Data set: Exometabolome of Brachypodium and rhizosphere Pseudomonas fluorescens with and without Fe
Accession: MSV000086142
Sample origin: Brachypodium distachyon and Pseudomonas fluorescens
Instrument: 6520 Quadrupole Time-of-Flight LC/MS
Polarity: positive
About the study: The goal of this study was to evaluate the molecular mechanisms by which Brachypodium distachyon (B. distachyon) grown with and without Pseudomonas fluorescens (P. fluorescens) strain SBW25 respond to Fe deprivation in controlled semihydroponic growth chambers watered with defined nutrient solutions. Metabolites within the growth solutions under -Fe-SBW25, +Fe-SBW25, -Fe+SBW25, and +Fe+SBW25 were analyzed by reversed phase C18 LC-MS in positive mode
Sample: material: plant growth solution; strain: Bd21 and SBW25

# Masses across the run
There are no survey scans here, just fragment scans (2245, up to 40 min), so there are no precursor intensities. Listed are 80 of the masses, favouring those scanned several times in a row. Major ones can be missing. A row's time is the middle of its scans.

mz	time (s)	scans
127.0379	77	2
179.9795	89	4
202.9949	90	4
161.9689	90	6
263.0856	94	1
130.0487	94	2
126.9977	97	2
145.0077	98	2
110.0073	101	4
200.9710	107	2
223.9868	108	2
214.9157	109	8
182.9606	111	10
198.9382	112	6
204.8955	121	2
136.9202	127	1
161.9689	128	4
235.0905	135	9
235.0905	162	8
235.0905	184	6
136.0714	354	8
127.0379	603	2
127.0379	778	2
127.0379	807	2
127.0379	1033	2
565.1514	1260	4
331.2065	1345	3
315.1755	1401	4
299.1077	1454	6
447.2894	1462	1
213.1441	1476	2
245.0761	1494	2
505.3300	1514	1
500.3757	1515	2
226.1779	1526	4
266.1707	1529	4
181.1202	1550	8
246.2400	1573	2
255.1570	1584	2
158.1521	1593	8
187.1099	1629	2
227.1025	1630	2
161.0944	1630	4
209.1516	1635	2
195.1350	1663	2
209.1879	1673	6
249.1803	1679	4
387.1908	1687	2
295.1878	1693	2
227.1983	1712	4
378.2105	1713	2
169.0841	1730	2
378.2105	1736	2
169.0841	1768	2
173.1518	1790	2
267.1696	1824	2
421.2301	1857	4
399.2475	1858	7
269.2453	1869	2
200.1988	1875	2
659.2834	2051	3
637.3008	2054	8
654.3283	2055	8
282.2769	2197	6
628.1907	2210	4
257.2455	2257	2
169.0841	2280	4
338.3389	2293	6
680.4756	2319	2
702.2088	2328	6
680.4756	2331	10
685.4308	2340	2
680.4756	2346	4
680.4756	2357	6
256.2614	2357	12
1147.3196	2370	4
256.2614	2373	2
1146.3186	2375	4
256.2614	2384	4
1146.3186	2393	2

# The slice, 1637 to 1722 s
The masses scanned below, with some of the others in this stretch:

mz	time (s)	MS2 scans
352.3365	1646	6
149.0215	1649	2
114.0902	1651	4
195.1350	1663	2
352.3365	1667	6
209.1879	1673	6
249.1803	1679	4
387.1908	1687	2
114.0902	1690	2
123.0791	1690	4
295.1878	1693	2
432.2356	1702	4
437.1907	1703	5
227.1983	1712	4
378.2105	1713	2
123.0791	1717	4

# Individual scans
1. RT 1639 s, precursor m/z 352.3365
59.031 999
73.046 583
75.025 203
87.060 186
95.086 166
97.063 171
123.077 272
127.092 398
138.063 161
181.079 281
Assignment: Small ions: 95.086 C7H11+.

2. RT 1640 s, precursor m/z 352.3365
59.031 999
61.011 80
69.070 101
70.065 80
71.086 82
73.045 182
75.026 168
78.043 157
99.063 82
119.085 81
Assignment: Small ions: 119.085 C9H11+, 71.086 C5H11+, 70.065 C4H8N+, 69.070 C5H9+.

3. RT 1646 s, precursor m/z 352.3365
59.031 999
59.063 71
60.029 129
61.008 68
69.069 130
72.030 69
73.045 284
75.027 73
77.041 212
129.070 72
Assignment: Small ions: 129.070 C10H9+, 69.069 C5H9+.

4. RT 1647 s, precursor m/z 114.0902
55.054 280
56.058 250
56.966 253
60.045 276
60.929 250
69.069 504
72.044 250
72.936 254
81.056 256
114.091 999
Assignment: C6H12NO+; most likely C6H11NO as [M+H]+. No structure assigned.

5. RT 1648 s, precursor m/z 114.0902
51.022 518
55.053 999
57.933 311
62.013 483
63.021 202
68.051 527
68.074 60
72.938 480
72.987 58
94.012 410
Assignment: The ion is C6H12NO+.

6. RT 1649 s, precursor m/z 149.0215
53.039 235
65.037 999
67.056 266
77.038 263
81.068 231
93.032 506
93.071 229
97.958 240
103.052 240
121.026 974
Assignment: Tentative composition C8H5O3+. Much of the strong signal is not assigned to this ion.

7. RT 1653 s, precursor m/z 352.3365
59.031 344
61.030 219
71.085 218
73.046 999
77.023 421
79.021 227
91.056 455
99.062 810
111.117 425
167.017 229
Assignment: Small ions: 77.023 C2H5O3+, 71.085 C5H11+.

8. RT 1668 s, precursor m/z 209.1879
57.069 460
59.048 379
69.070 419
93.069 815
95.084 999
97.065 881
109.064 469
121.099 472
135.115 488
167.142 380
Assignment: C14H25O+; most likely C14H24O as [M+H]+. No structure assigned.
Peak formulas, by exact mass: 167.142: C11H19O+ loss of C3H6; 135.115: C10H15+ loss of C4H10O; 109.064: C7H9O+; 97.065: C6H9O+; 95.084: C7H11+; 93.069: C7H9+; 69.070: C5H9+; 59.048: C3H7O+; 57.069: C4H9+

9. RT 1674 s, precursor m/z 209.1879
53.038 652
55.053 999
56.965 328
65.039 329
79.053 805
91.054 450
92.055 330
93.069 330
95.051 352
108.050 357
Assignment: The ion is C14H25O+.

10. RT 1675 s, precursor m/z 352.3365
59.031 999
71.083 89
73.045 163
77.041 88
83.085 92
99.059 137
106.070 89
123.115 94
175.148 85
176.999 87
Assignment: Small ions: 83.085 C6H11+.

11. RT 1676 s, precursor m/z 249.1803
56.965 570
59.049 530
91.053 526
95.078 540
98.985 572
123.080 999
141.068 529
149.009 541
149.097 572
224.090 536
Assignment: Small ions: 59.049 C3H7O+.

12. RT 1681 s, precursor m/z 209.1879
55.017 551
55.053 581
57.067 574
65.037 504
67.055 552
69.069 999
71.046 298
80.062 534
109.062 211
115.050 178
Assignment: Tentative composition C14H25O+.
Peak formulas, by exact mass: 69.069: C5H9+; 65.037: C5H5+; 55.017: C3H3O+

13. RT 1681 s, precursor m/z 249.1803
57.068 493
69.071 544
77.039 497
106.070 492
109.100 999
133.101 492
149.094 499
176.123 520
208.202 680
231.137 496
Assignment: Small ions: 109.100 C8H13+.

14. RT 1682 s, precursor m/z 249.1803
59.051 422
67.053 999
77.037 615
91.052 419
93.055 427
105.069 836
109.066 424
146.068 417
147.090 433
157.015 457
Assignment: Small ions: 67.053 C5H7+.

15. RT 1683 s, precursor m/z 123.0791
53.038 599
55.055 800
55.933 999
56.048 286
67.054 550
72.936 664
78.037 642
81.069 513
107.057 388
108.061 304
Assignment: C8H11O+; most likely C8H10O as [M+H]+. No structure assigned. Much of the strong signal is not assigned to this ion.

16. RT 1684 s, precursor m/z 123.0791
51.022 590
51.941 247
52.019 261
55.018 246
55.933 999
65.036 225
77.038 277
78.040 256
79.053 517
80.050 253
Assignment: C8H11O+; most likely C8H10O as [M+H]+. No structure assigned. Much of the strong signal is not assigned to this ion.

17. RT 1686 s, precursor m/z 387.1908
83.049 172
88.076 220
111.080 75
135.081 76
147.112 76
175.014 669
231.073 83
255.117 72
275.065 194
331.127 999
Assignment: Mass differences fit C4H8 to 331.127. Small ions: 111.080 C7H11O+, 88.076 C4H10NO+, 83.049 C5H7O+.

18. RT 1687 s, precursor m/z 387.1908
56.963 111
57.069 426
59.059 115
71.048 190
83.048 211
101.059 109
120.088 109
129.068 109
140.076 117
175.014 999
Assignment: Small ions: 129.068 C10H9+, 59.059 C2H7N2+, 57.069 C4H9+.

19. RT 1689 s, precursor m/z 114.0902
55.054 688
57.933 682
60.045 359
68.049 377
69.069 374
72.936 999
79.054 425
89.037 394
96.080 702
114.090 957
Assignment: C6H12NO+; most likely C6H11NO as [M+H]+. No structure assigned.

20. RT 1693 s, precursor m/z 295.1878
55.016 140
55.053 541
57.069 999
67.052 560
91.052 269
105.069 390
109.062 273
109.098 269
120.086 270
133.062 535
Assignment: Tentative composition C17H27O4+. Much of the strong signal is not assigned to this ion.

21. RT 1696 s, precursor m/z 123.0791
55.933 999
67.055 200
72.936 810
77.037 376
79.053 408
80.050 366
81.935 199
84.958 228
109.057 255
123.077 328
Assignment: The ion is C8H11O+. A better scan would help confirm this. Much of the strong signal is not assigned to this ion.

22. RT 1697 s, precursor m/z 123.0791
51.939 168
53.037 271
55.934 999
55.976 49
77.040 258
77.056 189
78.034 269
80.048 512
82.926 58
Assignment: Tentative composition C8H11O+. A better scan would help confirm this. Much of the strong signal is not assigned to this ion.

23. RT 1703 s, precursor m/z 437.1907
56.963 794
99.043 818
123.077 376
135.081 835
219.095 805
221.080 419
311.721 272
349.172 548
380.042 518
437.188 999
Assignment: Tentative composition C24H30NaO6+. A better scan would help confirm this.

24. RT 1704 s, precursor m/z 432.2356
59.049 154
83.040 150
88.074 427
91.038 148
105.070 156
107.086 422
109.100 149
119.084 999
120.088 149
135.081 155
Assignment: C24H34NO6+; most likely C24H30O6 as [M+NH4]+. No structure assigned. A better scan would help confirm this.
Chance of each structure for C24H30O6 [M+NH4]+: Eplerenone, COC(=O)C1C=C2CC(=O)CCC2(C)C23OC2CC2(C)C(CCC24CCC(=O)O4)C13 (0.06); Dimethyldibenzylidene sorbitol, Cc1ccc(C2OC3COC(c4ccc(C)c(C)c4)OC3C(C(O)CO)O2)cc1C (0.04); CCc1ccc(C2OC3COC(c4ccc(CC)cc4)OC3C(C(O)CO)O2)cc1 (0.03); something else (0.87)
Peak formulas, by exact mass: 119.084: C9H11+; 109.100: C8H13+; 107.086: C8H11+; 105.070: C8H9+; 91.038: C3H7O3+; 59.049: C3H7O+

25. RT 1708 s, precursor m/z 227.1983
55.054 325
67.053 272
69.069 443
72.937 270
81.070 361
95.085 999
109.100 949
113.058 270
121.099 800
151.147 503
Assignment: The ion is C14H27O2+.
Peak formulas, by exact mass: 151.147: C11H19+ loss of C3H8O2; 121.099: C9H13+; 113.058: C6H9O2+; 109.100: C8H13+; 95.085: C7H11+; 81.070: C6H9+; 69.069: C5H9+; 55.054: C4H7+

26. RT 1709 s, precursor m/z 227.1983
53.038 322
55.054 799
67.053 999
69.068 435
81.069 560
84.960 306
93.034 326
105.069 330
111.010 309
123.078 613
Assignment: C14H27O2+; most likely C14H26O2 as [M+H]+. No structure assigned.

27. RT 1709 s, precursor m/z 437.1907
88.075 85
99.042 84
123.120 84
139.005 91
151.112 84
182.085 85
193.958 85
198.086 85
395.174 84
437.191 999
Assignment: Appears at about the same time as scan 24, and together they fit one molecule, C24H30O6, as [M+NH4]+ there and [M+Na]+ here. So this ion is probably C24H30NaO6+.

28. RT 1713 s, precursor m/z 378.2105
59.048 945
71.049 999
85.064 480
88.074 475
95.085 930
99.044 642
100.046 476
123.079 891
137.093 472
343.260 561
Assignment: Small ions: 99.044 C5H7O2+, 95.085 C7H11+, 88.074 C4H10NO+, 71.049 C4H7O+, 59.048 C3H7O+.

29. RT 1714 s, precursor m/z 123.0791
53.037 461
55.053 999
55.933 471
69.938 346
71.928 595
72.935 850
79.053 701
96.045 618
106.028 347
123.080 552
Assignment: C8H11O+; most likely C8H10O as [M+H]+. No structure assigned. Much of the strong signal is not assigned to this ion.

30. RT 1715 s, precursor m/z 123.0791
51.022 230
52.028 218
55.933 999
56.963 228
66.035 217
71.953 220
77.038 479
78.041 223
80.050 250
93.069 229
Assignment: Tentative composition C8H11O+. Much of the strong signal is not assigned to this ion.

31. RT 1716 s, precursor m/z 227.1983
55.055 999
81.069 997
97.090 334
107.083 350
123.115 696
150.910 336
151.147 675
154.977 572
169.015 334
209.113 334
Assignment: C14H27O2+; most likely C14H26O2 as [M+H]+. No structure assigned. Much of the strong signal is not assigned to this ion.

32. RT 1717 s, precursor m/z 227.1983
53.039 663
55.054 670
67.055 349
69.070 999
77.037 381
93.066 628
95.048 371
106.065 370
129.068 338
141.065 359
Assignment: C14H27O2+; most likely C14H26O2 as [M+H]+. No structure assigned. Much of the strong signal is not assigned to this ion.

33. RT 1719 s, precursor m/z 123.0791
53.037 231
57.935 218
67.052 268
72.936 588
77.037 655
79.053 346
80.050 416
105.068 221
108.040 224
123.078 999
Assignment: C8H11O+; most likely C8H10O as [M+H]+. No structure assigned. Much of the strong signal is not assigned to this ion.

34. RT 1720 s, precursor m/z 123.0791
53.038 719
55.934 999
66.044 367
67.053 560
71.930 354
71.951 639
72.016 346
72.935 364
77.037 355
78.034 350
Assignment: C8H11O+; most likely C8H10O as [M+H]+. No structure assigned. Much of the strong signal is not assigned to this ion.

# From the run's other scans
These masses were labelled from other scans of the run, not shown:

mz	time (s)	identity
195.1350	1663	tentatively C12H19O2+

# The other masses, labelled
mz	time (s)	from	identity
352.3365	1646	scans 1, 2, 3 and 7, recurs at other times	not assigned (perhaps background, or a peak's tail)
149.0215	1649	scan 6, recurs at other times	tentatively C8H5O3+ (the spectrum may be mixed) (perhaps background, or a peak's tail)
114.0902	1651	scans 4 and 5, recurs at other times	probably C6H11NO [M+H]+ (perhaps background, or a peak's tail)
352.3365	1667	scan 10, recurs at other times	not assigned (perhaps background, or a peak's tail)
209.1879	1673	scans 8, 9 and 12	probably C14H24O [M+H]+
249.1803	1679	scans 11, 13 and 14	not assigned
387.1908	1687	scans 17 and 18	not assigned
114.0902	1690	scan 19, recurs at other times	probably C6H11NO [M+H]+ (perhaps background, or a peak's tail)
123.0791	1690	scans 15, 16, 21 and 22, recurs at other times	probably C8H10O [M+H]+ (the spectrum may be mixed) (perhaps background, or a peak's tail)
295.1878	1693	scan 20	tentatively C17H27O4+ (the spectrum may be mixed)
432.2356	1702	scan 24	probably C24H30O6 [M+NH4]+
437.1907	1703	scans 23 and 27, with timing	probably [M+Na]+ of the molecule that gives 432.2356 (C24H30O6)
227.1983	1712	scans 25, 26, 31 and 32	probably C14H26O2 [M+H]+
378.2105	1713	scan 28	not assigned
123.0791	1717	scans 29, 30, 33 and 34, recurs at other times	probably C8H10O [M+H]+ (the spectrum may be mixed) (perhaps background, or a peak's tail)

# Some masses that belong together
- At 1702 s, 2 masses probably come from one molecule, C24H30O6: 432.2356 [M+NH4]+ and 437.1907 [M+Na]+.